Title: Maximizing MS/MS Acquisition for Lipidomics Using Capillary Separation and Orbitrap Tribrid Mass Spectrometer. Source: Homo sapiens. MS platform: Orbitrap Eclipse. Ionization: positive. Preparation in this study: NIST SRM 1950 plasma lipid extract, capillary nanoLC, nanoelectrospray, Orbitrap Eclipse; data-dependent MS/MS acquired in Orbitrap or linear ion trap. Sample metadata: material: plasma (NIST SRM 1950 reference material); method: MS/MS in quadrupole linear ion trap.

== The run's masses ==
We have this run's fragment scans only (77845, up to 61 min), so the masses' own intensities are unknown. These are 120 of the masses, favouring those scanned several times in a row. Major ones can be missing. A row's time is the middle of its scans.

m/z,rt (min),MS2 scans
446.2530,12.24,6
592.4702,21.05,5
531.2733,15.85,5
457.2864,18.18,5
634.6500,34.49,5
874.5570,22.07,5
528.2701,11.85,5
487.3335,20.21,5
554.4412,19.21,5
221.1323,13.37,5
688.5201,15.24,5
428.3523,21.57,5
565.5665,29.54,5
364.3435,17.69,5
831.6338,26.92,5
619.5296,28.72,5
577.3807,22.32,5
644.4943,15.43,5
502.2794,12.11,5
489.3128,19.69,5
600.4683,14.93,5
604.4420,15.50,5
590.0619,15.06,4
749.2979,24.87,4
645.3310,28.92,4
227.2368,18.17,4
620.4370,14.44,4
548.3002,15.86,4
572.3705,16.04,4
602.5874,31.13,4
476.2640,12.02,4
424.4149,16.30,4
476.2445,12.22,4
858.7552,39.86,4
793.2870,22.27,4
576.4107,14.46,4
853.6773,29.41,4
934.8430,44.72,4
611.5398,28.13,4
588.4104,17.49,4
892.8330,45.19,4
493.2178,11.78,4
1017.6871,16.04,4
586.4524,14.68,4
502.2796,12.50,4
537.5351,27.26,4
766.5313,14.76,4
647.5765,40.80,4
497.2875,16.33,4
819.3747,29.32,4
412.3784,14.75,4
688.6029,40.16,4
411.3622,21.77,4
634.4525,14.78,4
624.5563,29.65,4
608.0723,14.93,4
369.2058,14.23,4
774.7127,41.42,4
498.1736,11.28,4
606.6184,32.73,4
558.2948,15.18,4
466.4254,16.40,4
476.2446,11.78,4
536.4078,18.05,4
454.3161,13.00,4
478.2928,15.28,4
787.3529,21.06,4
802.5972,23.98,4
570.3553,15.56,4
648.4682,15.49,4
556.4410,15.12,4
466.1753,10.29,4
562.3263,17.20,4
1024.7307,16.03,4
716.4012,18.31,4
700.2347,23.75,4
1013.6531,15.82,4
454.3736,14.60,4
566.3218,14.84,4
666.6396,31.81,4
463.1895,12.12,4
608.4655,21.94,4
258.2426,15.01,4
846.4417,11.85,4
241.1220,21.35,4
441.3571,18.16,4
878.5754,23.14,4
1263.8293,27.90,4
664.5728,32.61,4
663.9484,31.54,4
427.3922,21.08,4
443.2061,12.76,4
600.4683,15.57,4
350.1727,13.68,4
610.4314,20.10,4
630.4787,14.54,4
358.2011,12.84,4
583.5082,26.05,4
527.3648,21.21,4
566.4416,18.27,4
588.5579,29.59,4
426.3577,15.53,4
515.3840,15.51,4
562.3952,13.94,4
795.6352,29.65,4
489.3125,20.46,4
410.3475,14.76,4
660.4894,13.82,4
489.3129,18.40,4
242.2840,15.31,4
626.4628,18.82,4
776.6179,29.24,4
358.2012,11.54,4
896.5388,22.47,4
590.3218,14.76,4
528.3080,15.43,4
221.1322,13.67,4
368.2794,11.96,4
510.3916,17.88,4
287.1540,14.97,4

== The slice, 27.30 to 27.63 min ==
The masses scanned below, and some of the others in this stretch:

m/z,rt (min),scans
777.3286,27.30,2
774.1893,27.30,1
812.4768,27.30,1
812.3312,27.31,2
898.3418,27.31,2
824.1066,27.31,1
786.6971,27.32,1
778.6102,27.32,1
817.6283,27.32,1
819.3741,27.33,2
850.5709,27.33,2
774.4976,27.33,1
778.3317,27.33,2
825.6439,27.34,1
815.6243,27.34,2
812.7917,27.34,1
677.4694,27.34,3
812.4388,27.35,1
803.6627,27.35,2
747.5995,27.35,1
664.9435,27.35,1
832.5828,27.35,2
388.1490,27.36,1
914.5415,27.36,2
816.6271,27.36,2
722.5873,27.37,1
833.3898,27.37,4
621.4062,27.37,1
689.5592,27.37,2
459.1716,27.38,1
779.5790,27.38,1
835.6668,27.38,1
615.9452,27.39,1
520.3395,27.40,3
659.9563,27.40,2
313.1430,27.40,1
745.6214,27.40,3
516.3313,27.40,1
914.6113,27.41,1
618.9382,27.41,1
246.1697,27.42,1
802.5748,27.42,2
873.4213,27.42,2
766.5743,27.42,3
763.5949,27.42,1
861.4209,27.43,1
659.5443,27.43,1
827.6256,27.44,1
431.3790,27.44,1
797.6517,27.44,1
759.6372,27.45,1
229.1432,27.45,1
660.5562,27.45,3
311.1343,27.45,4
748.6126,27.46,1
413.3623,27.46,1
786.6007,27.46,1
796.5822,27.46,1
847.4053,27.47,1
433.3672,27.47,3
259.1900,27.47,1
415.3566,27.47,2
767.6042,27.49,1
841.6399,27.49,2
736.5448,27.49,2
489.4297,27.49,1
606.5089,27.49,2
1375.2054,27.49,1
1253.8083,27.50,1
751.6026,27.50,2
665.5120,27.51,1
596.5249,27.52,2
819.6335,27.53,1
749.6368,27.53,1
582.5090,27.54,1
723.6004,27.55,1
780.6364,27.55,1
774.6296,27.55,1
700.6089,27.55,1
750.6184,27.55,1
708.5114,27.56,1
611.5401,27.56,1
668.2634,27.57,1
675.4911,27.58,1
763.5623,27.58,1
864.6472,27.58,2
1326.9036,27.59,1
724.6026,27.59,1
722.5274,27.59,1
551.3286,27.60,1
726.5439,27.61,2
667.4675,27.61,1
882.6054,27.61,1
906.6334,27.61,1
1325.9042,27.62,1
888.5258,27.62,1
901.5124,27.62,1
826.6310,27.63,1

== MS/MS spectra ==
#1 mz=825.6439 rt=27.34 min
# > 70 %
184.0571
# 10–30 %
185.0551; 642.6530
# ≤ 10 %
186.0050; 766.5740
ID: Ion formula probably C45H91N2NaO7P+. This ion alone may not settle the call.
Assigned peaks: 184.0571 C6H11NNaO4+ | 185.0551 C7H9N2O4+ | 642.6530 C44H84NO+

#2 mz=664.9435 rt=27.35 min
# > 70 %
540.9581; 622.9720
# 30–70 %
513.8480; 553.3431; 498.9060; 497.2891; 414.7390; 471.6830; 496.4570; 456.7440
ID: Reads as inorganic or metal-containing ion.

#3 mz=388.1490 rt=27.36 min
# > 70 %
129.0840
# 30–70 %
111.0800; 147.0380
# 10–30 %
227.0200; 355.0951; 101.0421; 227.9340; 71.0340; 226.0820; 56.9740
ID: Formula: undetermined. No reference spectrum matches.

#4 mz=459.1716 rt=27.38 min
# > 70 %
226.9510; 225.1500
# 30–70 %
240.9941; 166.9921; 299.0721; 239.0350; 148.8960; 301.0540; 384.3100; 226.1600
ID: Formula: undetermined. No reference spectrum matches.

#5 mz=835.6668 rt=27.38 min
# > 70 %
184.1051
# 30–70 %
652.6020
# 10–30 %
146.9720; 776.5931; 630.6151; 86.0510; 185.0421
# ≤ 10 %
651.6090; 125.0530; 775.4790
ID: Ion formula probably C47H93N2NaO6P+.

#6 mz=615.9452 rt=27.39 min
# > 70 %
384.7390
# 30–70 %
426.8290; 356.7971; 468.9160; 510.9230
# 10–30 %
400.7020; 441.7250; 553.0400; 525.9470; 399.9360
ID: Reads as inorganic or metal-containing ion.

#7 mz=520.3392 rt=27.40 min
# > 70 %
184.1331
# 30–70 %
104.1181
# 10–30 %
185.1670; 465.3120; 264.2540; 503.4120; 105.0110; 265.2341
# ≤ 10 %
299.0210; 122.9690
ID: Composition C26H51NO7P+; not identified further. A better scan would help confirm this.

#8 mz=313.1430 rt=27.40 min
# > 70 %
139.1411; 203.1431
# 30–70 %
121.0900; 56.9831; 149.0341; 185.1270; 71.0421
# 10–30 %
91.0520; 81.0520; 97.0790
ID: Formula: undetermined. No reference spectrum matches.

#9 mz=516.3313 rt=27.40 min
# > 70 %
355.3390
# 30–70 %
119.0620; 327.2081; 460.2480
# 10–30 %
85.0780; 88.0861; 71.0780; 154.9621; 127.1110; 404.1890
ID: Formula: undetermined. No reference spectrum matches.

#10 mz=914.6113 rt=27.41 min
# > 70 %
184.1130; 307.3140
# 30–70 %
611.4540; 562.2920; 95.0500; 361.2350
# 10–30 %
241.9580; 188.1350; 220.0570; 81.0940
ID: Formula: undetermined. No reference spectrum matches.

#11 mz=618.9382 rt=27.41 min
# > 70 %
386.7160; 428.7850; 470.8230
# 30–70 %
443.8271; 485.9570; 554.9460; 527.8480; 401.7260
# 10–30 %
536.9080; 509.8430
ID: Reads as inorganic or metal-containing ion.

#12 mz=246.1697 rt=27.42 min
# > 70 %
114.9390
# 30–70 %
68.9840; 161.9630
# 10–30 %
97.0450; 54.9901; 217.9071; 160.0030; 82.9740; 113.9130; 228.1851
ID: Ion formula probably C12H24NO4+. Some main peaks are unassigned, so the spectrum may be mixed.

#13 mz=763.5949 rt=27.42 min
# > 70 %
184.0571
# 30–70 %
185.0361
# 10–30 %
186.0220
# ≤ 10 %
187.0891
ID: Ion formula probably C41H84N2O8P+.

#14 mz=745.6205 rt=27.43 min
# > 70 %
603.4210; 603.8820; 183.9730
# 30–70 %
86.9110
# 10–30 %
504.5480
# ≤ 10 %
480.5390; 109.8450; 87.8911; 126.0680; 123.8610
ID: Ion formula probably C42H86N2O6P+. A better scan would help confirm this. Some main peaks are unassigned, so the spectrum may be mixed.

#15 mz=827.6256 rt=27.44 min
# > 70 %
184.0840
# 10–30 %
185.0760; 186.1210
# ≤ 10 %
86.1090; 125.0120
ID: Ion formula probably C46H88N2O8P+. This ion alone may not settle the call.
Assigned peaks: 184.0840 C8H12N2O3+•

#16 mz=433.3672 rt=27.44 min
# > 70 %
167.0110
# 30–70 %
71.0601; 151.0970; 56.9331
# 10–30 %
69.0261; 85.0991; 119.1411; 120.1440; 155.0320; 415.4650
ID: Composition C28H49O3+; not identified further. A better scan would help confirm this. Some main peaks are unassigned, so the spectrum may be mixed.

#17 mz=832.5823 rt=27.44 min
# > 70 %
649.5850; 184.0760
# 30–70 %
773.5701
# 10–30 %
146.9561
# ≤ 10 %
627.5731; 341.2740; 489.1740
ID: Composition C46H84NNaO8P+; not identified further. A better scan would help confirm this.

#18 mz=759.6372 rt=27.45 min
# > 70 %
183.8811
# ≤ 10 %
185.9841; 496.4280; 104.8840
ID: Ion formula probably C43H88N2O6P+. Some main peaks are unassigned, so the spectrum may be mixed.

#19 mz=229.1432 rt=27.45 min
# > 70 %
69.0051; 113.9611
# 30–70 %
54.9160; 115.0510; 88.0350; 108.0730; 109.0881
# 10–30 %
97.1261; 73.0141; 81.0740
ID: Formula: undetermined. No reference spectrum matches.

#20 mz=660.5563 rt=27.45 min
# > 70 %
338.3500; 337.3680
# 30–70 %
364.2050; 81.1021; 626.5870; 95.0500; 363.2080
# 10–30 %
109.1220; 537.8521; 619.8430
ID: Ion formula probably C41H74NO5+. Some main peaks are unassigned, so the spectrum may be mixed.

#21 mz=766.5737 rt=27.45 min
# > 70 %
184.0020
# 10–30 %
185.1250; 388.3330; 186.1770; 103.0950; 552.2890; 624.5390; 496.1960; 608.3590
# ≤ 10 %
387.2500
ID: Ion formula probably C44H81NO7P+.
Assigned peaks: 387.2500 C17H40O7P+

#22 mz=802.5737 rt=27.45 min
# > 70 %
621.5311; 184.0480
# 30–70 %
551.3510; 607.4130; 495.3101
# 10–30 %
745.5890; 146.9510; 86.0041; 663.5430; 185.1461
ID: Ion formula probably C47H81NO7P+. A better scan would help confirm this.

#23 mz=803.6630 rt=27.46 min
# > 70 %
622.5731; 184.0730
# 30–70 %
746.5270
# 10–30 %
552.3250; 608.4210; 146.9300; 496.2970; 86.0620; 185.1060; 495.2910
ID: Tentatively the lipid SM 40:0;O4 (C45H93N2O8P, [M+H-H2O]+).
Assigned peaks: 184.0730 C5H15NO4P+ | 185.1060 C12H13N2+ | 622.5731 C39H76NO4+

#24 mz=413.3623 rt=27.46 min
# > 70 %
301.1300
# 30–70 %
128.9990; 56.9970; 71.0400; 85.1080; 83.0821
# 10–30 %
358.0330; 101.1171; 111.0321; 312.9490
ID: Formula: undetermined. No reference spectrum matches.

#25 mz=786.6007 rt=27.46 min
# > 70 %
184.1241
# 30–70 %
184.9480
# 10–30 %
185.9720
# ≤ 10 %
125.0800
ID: Composition C44H85NO8P+; not identified further. Class: Glycerophospholipids.
Assigned peaks: 184.9480 C2H2O8P+

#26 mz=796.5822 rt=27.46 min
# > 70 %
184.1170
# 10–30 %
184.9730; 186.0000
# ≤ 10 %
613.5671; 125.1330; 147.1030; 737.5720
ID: Ion formula probably C43H84NNaO8P+. This ion alone may not settle the call. Some main peaks are unassigned, so the spectrum may be mixed.

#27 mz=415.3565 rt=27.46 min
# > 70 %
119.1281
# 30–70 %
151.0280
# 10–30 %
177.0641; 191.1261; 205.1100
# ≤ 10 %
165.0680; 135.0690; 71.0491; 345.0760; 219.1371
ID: Composition C28H47O2+; not identified further. A better scan would help confirm this. Some main peaks are unassigned, so the spectrum may be mixed.

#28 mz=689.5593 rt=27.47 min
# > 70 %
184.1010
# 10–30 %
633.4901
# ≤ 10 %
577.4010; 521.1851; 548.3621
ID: Ion formula probably C38H78N2O6P+.

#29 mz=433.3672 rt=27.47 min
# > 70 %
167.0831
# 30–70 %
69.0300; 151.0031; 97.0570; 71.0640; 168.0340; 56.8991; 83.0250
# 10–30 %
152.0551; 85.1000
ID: Composition C28H49O3+; not identified further. A better scan would help confirm this. Some main peaks are unassigned, so the spectrum may be mixed.

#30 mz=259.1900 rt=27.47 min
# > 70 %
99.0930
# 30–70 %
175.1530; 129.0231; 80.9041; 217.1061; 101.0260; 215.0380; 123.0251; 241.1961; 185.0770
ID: Formula: undetermined. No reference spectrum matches.

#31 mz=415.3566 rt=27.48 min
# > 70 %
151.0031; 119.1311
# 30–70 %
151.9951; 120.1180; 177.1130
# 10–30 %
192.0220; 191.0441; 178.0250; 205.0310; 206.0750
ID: Composition C28H47O2+; not identified further. A better scan would help confirm this. Some main peaks are unassigned, so the spectrum may be mixed.

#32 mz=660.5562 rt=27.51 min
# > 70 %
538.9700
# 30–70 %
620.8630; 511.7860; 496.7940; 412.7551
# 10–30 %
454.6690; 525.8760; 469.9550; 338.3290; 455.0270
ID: Reads as inorganic or metal-containing ion.

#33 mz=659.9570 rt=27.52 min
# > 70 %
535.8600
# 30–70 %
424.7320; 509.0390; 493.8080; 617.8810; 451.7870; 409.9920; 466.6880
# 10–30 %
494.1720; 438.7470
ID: Reads as inorganic or metal-containing ion.

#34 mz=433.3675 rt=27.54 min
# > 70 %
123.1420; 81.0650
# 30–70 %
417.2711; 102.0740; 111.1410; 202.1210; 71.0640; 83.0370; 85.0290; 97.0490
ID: Composition C28H49O3+; not identified further. A better scan would help confirm this. Some main peaks are unassigned, so the spectrum may be mixed.

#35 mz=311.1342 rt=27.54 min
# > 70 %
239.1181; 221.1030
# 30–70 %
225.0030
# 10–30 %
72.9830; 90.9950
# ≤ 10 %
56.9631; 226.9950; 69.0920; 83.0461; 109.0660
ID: Reads as siloxane background ion. A better scan would help confirm this.

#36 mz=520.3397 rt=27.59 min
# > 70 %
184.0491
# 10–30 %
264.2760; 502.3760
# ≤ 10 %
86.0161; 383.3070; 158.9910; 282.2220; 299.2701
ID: Ion formula probably C26H51NO7P+.

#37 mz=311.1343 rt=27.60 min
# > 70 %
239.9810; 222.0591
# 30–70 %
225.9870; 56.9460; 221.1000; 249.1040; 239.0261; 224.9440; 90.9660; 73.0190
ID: Reads as siloxane background ion. A better scan would help confirm this.

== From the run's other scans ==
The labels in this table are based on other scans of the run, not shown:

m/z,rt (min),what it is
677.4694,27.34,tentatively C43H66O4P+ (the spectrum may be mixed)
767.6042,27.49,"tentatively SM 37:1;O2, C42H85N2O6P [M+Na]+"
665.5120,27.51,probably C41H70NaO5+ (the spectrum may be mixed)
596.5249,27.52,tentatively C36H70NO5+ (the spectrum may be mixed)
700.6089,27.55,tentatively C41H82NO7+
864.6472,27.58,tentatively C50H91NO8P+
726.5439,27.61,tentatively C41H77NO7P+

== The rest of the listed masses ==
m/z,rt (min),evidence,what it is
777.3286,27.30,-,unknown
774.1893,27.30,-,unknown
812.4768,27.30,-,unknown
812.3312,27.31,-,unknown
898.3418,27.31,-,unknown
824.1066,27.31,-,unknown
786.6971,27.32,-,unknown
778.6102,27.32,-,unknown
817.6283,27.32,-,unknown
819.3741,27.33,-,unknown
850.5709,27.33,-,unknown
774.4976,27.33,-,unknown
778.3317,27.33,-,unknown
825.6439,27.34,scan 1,tentatively C45H91N2NaO7P+
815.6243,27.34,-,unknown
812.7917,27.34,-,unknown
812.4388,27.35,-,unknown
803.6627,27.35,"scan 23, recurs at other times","tentatively SM 40:0;O4, C45H93N2O8P [M+H-H2O]+ (perhaps background, or a peak's tail)"
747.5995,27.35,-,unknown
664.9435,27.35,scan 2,probably an inorganic or metal-containing ion
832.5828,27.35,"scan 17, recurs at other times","probably C46H84NNaO8P+ (perhaps background, or a peak's tail)"
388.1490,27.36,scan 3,unknown
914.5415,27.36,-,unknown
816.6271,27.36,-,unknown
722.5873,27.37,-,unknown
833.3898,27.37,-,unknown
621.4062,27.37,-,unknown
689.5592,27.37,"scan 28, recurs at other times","tentatively C38H78N2O6P+ (perhaps background, or a peak's tail)"
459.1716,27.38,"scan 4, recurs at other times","unknown (perhaps background, or a peak's tail)"
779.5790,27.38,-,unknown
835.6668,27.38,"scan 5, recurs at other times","tentatively C47H93N2NaO6P+ (perhaps background, or a peak's tail)"
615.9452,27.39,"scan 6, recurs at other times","probably an inorganic or metal-containing ion (perhaps background, or a peak's tail)"
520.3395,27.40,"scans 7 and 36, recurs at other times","probably C26H51NO7P+ (perhaps background, or a peak's tail)"
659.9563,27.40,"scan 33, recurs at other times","probably an inorganic or metal-containing ion (perhaps background, or a peak's tail)"
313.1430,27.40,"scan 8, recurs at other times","unknown (perhaps background, or a peak's tail)"
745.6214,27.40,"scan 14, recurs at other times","tentatively C42H86N2O6P+ (the spectrum may be mixed) (perhaps background, or a peak's tail)"
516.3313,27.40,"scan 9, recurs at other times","unknown (perhaps background, or a peak's tail)"
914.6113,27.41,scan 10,unknown
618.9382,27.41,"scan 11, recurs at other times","probably an inorganic or metal-containing ion (perhaps background, or a peak's tail)"
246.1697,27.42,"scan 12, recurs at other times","tentatively C12H24NO4+ (the spectrum may be mixed) (perhaps background, or a peak's tail)"
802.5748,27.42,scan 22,tentatively C47H81NO7P+
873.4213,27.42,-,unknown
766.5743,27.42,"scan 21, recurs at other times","tentatively C44H81NO7P+ (perhaps background, or a peak's tail)"
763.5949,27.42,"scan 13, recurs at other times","tentatively C41H84N2O8P+ (perhaps background, or a peak's tail)"
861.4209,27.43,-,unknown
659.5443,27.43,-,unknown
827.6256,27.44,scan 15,tentatively C46H88N2O8P+
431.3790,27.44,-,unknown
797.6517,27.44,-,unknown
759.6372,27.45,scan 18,tentatively C43H88N2O6P+ (the spectrum may be mixed)
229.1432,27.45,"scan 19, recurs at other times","unknown (perhaps background, or a peak's tail)"
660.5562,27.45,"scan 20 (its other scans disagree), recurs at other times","tentatively C41H74NO5+ (the spectrum may be mixed) (perhaps background, or a peak's tail)"
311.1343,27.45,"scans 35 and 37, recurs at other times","probably a siloxane background ion (perhaps background, or a peak's tail)"
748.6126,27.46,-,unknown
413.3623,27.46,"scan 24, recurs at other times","unknown (perhaps background, or a peak's tail)"
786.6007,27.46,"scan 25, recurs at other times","C44H85NO8P+ (perhaps background, or a peak's tail)"
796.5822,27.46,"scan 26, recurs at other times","tentatively C43H84NNaO8P+ (the spectrum may be mixed) (perhaps background, or a peak's tail)"
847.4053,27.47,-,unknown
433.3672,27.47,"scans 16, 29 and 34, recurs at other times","probably C28H49O3+ (the spectrum may be mixed) (perhaps background, or a peak's tail)"
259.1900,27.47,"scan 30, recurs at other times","unknown (perhaps background, or a peak's tail)"
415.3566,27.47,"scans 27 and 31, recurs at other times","probably C28H47O2+ (the spectrum may be mixed) (perhaps background, or a peak's tail)"
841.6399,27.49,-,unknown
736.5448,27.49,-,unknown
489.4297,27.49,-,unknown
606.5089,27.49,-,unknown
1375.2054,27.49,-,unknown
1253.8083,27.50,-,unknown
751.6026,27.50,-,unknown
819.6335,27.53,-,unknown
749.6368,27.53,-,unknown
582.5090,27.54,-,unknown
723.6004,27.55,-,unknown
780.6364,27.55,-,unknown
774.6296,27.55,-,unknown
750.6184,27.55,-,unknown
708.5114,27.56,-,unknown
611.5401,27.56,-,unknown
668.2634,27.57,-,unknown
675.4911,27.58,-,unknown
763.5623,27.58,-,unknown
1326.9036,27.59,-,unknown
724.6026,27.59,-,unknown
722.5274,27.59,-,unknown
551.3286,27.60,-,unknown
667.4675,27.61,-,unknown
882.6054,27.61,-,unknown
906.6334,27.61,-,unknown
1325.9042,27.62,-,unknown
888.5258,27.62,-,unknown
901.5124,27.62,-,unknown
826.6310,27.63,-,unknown